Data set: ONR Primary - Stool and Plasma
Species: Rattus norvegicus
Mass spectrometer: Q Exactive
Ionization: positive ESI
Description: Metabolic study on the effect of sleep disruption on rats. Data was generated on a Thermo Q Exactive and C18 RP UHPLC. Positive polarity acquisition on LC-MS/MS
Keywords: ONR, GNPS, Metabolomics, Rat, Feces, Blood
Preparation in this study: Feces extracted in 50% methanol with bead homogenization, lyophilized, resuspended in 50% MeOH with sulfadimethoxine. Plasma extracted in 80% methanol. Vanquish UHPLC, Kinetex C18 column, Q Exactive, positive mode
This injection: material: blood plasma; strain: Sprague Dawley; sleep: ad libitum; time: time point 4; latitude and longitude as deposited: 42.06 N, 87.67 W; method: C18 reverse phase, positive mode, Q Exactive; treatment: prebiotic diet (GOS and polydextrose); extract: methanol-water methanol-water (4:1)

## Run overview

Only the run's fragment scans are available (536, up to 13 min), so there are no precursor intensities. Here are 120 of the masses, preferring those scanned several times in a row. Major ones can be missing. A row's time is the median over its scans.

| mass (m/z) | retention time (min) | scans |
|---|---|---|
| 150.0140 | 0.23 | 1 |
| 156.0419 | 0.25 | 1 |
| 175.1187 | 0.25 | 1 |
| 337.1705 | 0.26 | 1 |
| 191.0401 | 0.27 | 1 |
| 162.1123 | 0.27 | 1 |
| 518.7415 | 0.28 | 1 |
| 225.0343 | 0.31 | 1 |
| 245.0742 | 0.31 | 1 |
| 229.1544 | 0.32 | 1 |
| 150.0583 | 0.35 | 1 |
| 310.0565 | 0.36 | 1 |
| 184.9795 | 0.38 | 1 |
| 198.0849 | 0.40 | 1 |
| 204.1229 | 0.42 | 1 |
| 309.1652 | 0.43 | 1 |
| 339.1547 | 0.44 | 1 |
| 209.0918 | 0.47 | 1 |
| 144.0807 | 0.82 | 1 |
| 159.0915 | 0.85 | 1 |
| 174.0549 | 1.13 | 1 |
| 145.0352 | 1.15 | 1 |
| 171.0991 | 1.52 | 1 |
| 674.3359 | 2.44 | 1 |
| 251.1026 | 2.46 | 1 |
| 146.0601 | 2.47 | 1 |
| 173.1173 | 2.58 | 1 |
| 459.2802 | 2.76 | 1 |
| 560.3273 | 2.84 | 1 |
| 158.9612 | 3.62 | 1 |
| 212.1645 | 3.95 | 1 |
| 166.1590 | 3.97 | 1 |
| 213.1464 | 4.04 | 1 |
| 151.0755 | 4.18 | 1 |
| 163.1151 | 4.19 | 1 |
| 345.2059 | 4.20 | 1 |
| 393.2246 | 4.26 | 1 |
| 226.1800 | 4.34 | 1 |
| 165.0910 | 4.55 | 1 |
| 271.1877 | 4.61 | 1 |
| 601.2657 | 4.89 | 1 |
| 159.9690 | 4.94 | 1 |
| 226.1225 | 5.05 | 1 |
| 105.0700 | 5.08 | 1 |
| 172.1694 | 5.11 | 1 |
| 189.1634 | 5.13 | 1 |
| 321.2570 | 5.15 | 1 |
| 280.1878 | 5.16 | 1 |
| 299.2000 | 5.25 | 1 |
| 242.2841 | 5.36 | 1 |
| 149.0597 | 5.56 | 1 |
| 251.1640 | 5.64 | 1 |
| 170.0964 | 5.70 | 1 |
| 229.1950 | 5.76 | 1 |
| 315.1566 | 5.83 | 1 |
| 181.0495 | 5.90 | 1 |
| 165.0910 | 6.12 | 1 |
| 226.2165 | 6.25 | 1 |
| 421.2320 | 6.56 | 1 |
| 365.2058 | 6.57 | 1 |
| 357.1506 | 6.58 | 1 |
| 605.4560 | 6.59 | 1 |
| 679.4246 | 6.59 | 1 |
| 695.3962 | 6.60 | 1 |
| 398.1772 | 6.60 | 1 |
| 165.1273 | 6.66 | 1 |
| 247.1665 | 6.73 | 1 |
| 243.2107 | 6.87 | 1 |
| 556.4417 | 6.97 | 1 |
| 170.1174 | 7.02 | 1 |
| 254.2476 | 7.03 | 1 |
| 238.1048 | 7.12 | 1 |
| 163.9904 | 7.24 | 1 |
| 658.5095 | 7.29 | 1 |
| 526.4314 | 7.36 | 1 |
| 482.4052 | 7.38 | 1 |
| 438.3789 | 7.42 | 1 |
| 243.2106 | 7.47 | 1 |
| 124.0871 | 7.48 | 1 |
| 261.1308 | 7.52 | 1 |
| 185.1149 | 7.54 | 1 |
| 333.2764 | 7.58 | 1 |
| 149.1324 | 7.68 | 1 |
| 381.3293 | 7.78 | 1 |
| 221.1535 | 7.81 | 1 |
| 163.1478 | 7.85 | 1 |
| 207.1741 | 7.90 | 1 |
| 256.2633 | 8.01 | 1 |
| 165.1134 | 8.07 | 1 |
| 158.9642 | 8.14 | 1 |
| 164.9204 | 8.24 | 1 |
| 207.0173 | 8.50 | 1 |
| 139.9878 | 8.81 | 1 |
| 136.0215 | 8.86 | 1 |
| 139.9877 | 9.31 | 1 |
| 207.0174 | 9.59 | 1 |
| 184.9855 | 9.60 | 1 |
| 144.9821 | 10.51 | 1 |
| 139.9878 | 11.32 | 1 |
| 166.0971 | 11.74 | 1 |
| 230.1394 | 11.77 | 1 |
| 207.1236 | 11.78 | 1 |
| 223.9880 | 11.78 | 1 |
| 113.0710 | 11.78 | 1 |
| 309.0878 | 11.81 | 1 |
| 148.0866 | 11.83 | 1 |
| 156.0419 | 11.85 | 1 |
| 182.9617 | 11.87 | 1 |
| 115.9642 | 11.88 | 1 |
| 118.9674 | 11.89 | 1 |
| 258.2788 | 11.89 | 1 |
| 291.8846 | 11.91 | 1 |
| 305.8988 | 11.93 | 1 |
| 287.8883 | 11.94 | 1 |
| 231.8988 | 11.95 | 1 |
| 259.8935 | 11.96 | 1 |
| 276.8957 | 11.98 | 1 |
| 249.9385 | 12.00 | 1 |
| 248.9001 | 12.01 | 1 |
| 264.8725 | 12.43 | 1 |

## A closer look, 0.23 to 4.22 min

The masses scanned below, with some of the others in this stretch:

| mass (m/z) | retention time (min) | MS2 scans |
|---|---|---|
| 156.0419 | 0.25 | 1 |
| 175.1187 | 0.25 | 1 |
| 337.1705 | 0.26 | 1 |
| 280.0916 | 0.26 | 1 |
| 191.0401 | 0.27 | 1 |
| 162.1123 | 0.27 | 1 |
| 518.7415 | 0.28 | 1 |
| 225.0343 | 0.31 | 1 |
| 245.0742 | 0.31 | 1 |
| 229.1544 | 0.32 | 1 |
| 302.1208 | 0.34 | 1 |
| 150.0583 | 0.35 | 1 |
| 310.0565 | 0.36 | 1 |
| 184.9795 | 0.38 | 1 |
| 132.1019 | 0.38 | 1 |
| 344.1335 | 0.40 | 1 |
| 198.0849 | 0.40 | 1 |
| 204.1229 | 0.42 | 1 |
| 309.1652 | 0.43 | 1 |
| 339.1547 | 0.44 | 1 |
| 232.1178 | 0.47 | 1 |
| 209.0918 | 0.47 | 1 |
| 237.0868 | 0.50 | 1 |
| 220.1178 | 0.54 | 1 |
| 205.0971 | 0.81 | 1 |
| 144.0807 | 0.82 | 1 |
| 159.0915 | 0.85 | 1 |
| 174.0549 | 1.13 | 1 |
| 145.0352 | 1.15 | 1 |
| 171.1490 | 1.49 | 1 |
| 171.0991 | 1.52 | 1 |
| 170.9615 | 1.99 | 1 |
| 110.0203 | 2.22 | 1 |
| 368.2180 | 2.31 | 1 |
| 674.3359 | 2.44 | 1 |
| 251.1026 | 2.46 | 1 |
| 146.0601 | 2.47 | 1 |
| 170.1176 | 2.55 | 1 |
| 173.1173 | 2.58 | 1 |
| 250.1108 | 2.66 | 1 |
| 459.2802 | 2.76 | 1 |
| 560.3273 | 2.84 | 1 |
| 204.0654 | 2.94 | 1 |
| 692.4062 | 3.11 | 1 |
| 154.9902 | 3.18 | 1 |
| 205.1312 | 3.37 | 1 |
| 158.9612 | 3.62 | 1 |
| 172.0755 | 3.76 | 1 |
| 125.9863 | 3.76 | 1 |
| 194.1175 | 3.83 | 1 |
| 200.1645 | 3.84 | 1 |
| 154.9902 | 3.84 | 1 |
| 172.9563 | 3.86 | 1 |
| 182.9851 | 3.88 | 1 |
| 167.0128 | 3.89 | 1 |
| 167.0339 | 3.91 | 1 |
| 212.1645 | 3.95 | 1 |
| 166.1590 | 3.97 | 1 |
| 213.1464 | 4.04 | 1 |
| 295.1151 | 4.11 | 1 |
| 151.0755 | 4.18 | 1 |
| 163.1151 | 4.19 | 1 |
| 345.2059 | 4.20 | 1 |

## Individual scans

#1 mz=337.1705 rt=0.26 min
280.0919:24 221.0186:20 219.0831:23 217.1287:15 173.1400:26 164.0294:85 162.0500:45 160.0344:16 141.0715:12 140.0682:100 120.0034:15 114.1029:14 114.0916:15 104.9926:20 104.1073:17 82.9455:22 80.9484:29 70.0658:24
Best ion formula, uncertain: C12H25N4O7+. This scan alone may not settle the call.

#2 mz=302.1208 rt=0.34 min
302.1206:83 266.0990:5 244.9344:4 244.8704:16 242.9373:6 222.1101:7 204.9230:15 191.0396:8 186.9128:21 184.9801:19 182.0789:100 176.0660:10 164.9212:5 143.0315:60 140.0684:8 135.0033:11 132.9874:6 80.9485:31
Likely formula C11H21NO7 ([M+Na]+, ion C11H21NNaO7+).
Fragment ions:
- 140.0684 C5H11NNaO2+ (C6H10O5 lost)
- 143.0315 C4H8NaO4+ (C7H13NO3 lost)
- 182.0789 C7H13NNaO3+ (C4H8O4 lost)
- 222.1101 C10H17NNaO3+ (CH4O4 lost)
- 302.1206 C11H21NNaO7+ precursor

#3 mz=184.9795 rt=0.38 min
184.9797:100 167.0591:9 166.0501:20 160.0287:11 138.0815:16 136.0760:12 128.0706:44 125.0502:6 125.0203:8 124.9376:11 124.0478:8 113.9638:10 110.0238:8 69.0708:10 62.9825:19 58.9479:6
Not annotated.

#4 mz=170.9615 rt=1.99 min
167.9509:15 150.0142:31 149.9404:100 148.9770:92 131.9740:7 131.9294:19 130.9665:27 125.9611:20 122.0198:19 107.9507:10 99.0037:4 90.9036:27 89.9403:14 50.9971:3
Reads as inorganic or metal-containing ion.

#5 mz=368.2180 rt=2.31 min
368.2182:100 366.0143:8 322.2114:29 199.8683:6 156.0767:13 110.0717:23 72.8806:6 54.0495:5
Composition C18H30N3O5+; not identified further. This scan alone may not settle the call.

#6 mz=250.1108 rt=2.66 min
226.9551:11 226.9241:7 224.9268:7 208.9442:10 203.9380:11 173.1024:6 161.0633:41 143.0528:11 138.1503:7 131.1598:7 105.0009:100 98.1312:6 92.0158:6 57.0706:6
Formula candidates: C10H20NO4S+, score 0.25.

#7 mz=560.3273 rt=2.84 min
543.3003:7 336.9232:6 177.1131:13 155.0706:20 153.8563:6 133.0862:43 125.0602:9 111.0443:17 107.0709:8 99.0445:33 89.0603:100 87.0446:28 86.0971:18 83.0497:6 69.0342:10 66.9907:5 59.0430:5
Likely formula C24H46O13 ([M+NH4]+, ion C24H50NO13+). This scan alone may not settle the call.
Fragment ions:
- 69.0342 C4H5O+
- 83.0497 C5H7O+
- 87.0446 C4H7O2+
- 89.0603 C4H9O2+
- 99.0445 C5H7O2+
- 107.0709 C4H11O3+
- 111.0443 C6H7O2+
- 125.0602 C7H9O2+
- 133.0862 C6H13O3+
- 155.0706 C8H11O3+
- 177.1131 C8H17O4+
- 543.3003 C24H47O13+ (NH3 lost)

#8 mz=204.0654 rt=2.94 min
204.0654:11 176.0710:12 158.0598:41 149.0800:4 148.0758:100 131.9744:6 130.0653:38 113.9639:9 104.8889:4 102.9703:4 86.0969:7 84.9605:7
Likely formula C11H9NO3 ([M+H]+, ion C11H10NO3+).
Chance of each structure for C11H9NO3 [M+H]+:
- Indole-3-pyrubate, O=C(O)C(=O)Cc1c[nH]c2ccccc12: 18%
- not listed: 82%
Fragment ions:
- 130.0653 C9H8N+ (C2H2O3 lost)
- 148.0758 C9H10NO+ (C2O2 lost)
- 158.0598 C10H8NO+ (CH2O2 lost)
- 176.0710 C10H10NO2+ (CO lost)
- 204.0654 C11H10NO3+ precursor

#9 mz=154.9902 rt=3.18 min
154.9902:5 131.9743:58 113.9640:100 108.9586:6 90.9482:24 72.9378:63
Reads as inorganic or metal-containing ion.

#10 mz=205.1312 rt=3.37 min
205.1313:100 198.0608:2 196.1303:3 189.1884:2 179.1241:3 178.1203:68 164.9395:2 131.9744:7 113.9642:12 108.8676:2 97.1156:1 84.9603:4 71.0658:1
Composition C10H18N2NaO+; not identified further. This scan alone may not settle the call.
Fragment ions:
- 178.1203 C9H17NNaO+ (HCN lost)
- 205.1313 C10H18N2NaO+ precursor

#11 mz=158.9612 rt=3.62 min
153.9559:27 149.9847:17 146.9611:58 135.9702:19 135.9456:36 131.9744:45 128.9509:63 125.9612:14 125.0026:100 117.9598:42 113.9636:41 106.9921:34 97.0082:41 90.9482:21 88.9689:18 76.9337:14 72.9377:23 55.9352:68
Reads as inorganic or metal-containing ion.

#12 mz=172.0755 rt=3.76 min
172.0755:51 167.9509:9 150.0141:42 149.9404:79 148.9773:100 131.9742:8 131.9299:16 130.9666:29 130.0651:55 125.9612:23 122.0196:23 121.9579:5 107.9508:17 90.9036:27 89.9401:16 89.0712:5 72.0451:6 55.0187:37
Best ion formula, uncertain: C11H10NO+. Some main peaks are unassigned, so the spectrum may be mixed.

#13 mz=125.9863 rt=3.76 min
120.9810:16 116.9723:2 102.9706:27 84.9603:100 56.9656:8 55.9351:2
Probably not a sample metabolite as such: calcium adduct ion, CaC3H4NO2+.

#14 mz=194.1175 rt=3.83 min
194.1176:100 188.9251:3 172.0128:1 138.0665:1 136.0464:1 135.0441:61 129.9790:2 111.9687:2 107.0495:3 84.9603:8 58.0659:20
Tentatively (4-carboxyphenyl)methyl-trimethylazanium, C[N+](C)(C)Cc1ccc(C(=O)O)cc1 (C11H16NO2, [M]+).
Chance of each structure for C11H16NO2 [M]+:
- (4-carboxyphenyl)methyl-trimethylazanium, C[N+](C)(C)Cc1ccc(C(=O)O)cc1: 57%
- (3-carboxyphenyl)methyl-trimethylazanium, C[N+](C)(C)Cc1cccc(C(=O)O)c1: 6%
- not listed: 37%
Fragment ions:
- 58.0659 C3H8N+ (C8H8O2 lost)
- 107.0495 C7H7O+ (C4H9NO lost)
- 135.0441 C8H7O2+ (C3H9N lost)
- 194.1176 C11H16NO2+ precursor

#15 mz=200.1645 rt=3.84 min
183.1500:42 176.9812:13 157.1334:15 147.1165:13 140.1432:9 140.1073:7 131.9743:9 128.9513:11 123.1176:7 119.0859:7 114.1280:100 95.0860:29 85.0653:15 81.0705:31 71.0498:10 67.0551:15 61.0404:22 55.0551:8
Composition C11H22NO2+; not identified further.
Fragment ions:
- 55.0551 C4H7+ (C7H15NO2 lost)
- 67.0551 C5H7+ (C6H15NO2 lost)
- 71.0498 C4H7O+ (C7H15NO lost)
- 81.0705 C6H9+ (C5H13NO2 lost)
- 85.0653 C5H9O+ (C6H13NO lost)
- 95.0860 C7H11+ (C4H11NO2 lost)
- 114.1280 C7H16N+ (C4H6O2 lost)
- 119.0859 C9H11+
- 123.1176 C9H15+ (C2H7NO2 lost)
- 140.1073 C8H14NO+ (C3H8O lost)
- 140.1432 C9H18N+ (C2H4O2 lost)
- 147.1165 C11H15+ (2 H2O + NH3 lost)

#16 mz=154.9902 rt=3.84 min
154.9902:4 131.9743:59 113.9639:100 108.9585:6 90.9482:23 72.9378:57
Reads as inorganic or metal-containing ion.

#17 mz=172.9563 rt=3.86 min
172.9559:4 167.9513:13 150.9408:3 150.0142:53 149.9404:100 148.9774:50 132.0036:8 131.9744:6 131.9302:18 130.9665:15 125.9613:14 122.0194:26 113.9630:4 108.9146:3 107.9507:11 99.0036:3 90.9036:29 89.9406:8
Reads as inorganic or metal-containing ion.

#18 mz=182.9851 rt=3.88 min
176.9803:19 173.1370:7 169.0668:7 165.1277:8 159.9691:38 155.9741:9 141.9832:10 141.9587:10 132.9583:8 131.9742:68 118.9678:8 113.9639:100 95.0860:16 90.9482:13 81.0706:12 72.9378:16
Reads as inorganic or metal-containing ion.

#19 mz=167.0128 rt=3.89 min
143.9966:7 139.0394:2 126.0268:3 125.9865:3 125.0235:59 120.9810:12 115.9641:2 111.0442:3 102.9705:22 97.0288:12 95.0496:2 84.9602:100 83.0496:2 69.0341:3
Probably not a sample metabolite as such: calcium adduct ion, CaC5H7N2O2+.

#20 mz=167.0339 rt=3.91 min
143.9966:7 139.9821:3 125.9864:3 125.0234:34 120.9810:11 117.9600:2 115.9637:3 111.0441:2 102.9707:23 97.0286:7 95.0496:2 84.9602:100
Reads as inorganic or metal-containing ion.

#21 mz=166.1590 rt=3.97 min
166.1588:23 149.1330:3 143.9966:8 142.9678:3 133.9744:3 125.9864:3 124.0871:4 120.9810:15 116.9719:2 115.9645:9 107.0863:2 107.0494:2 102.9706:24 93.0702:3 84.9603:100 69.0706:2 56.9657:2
Composition C11H20N+; not identified further. May be an in-source fragment. Some main peaks are unassigned, so the spectrum may be mixed.

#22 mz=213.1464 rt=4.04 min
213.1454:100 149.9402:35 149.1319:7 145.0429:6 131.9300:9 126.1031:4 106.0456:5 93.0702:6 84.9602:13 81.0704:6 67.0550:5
Low-mass fragments fit 126.1031 C6H12N3+.

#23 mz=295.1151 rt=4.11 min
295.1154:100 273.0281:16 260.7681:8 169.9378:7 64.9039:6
Best ion formula, uncertain: C13H20NaO6+. Another ion of the same compound would help confirm this.

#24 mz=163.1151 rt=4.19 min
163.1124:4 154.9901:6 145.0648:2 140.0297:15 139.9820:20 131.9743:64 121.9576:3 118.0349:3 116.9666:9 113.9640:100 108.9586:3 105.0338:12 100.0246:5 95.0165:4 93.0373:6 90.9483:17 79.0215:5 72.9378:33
Best ion formula, uncertain: C8H19OS+. This spectrum alone may not be enough to confirm it. Some main peaks are unassigned, so the spectrum may be mixed.

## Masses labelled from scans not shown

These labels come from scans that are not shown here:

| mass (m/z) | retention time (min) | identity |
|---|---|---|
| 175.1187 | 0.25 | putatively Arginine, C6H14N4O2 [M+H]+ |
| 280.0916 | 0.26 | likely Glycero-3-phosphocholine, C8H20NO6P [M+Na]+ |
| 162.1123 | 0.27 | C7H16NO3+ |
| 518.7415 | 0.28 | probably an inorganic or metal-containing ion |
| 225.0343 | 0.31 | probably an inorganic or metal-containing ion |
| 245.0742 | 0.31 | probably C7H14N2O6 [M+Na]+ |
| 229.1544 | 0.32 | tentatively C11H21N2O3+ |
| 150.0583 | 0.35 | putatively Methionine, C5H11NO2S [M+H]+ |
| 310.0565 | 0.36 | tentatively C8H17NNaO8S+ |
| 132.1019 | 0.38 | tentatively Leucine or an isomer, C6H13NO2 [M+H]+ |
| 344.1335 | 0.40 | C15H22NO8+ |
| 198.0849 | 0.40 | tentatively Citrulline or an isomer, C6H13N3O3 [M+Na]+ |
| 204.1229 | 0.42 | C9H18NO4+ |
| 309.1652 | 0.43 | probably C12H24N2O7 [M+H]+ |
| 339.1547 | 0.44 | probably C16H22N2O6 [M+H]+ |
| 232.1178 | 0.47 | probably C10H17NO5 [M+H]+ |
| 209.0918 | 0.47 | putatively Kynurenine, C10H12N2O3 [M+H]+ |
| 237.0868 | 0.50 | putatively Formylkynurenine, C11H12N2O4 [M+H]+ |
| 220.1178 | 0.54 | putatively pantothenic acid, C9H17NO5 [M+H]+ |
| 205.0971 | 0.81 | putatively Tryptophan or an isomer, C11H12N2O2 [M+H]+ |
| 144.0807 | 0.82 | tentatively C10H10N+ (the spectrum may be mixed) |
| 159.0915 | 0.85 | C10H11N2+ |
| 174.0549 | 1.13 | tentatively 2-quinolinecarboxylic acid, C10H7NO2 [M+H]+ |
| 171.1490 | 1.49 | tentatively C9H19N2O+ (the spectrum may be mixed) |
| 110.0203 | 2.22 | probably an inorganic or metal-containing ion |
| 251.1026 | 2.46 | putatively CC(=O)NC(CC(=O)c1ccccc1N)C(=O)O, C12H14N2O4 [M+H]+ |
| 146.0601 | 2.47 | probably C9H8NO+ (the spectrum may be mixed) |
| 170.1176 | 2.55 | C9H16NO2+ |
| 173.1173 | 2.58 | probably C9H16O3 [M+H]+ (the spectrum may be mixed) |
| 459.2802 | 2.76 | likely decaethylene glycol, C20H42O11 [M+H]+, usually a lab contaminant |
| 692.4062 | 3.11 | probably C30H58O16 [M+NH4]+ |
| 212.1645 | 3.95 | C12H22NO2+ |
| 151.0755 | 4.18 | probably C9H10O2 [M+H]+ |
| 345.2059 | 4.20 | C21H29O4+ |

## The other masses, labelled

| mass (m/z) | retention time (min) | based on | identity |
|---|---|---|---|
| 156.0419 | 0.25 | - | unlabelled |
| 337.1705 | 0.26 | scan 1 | tentatively C12H25N4O7+ |
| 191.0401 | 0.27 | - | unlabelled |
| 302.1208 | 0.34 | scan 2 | probably C11H21NO7 [M+Na]+ |
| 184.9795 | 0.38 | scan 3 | unlabelled |
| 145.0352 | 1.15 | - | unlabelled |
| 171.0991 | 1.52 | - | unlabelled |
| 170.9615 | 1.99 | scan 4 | probably an inorganic or metal-containing ion |
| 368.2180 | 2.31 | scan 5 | probably C18H30N3O5+ |
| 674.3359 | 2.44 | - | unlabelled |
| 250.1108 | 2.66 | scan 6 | unlabelled |
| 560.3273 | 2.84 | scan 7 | probably C24H46O13 [M+NH4]+ |
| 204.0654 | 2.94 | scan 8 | probably C11H9NO3 [M+H]+ |
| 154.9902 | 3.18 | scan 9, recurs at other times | probably an inorganic or metal-containing ion (perhaps background, or a peak's tail) |
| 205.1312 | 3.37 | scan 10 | probably C10H18N2NaO+ |
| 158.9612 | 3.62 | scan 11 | probably an inorganic or metal-containing ion |
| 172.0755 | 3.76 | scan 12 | tentatively C11H10NO+ (the spectrum may be mixed) |
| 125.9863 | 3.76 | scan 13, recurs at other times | probably a calcium adduct ion (perhaps background, or a peak's tail) |
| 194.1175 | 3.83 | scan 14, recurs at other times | tentatively (4-carboxyphenyl)methyl-trimethylazanium, C11H16NO2 [M]+, usually a lab contaminant (perhaps background, or a peak's tail) |
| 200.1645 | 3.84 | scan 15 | C11H22NO2+ |
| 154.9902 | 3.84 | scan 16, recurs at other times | probably an inorganic or metal-containing ion (perhaps background, or a peak's tail) |
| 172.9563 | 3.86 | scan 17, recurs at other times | probably an inorganic or metal-containing ion (perhaps background, or a peak's tail) |
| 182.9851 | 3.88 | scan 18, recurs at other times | probably an inorganic or metal-containing ion (perhaps background, or a peak's tail) |
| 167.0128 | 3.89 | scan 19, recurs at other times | probably a calcium adduct ion (perhaps background, or a peak's tail) |
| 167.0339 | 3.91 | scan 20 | probably an inorganic or metal-containing ion |
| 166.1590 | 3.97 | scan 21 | probably C11H20N+ (the spectrum may be mixed) |
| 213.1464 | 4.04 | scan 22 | unlabelled |
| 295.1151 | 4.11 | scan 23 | tentatively C13H20NaO6+ |
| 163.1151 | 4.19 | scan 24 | tentatively C8H19OS+ (the spectrum may be mixed) |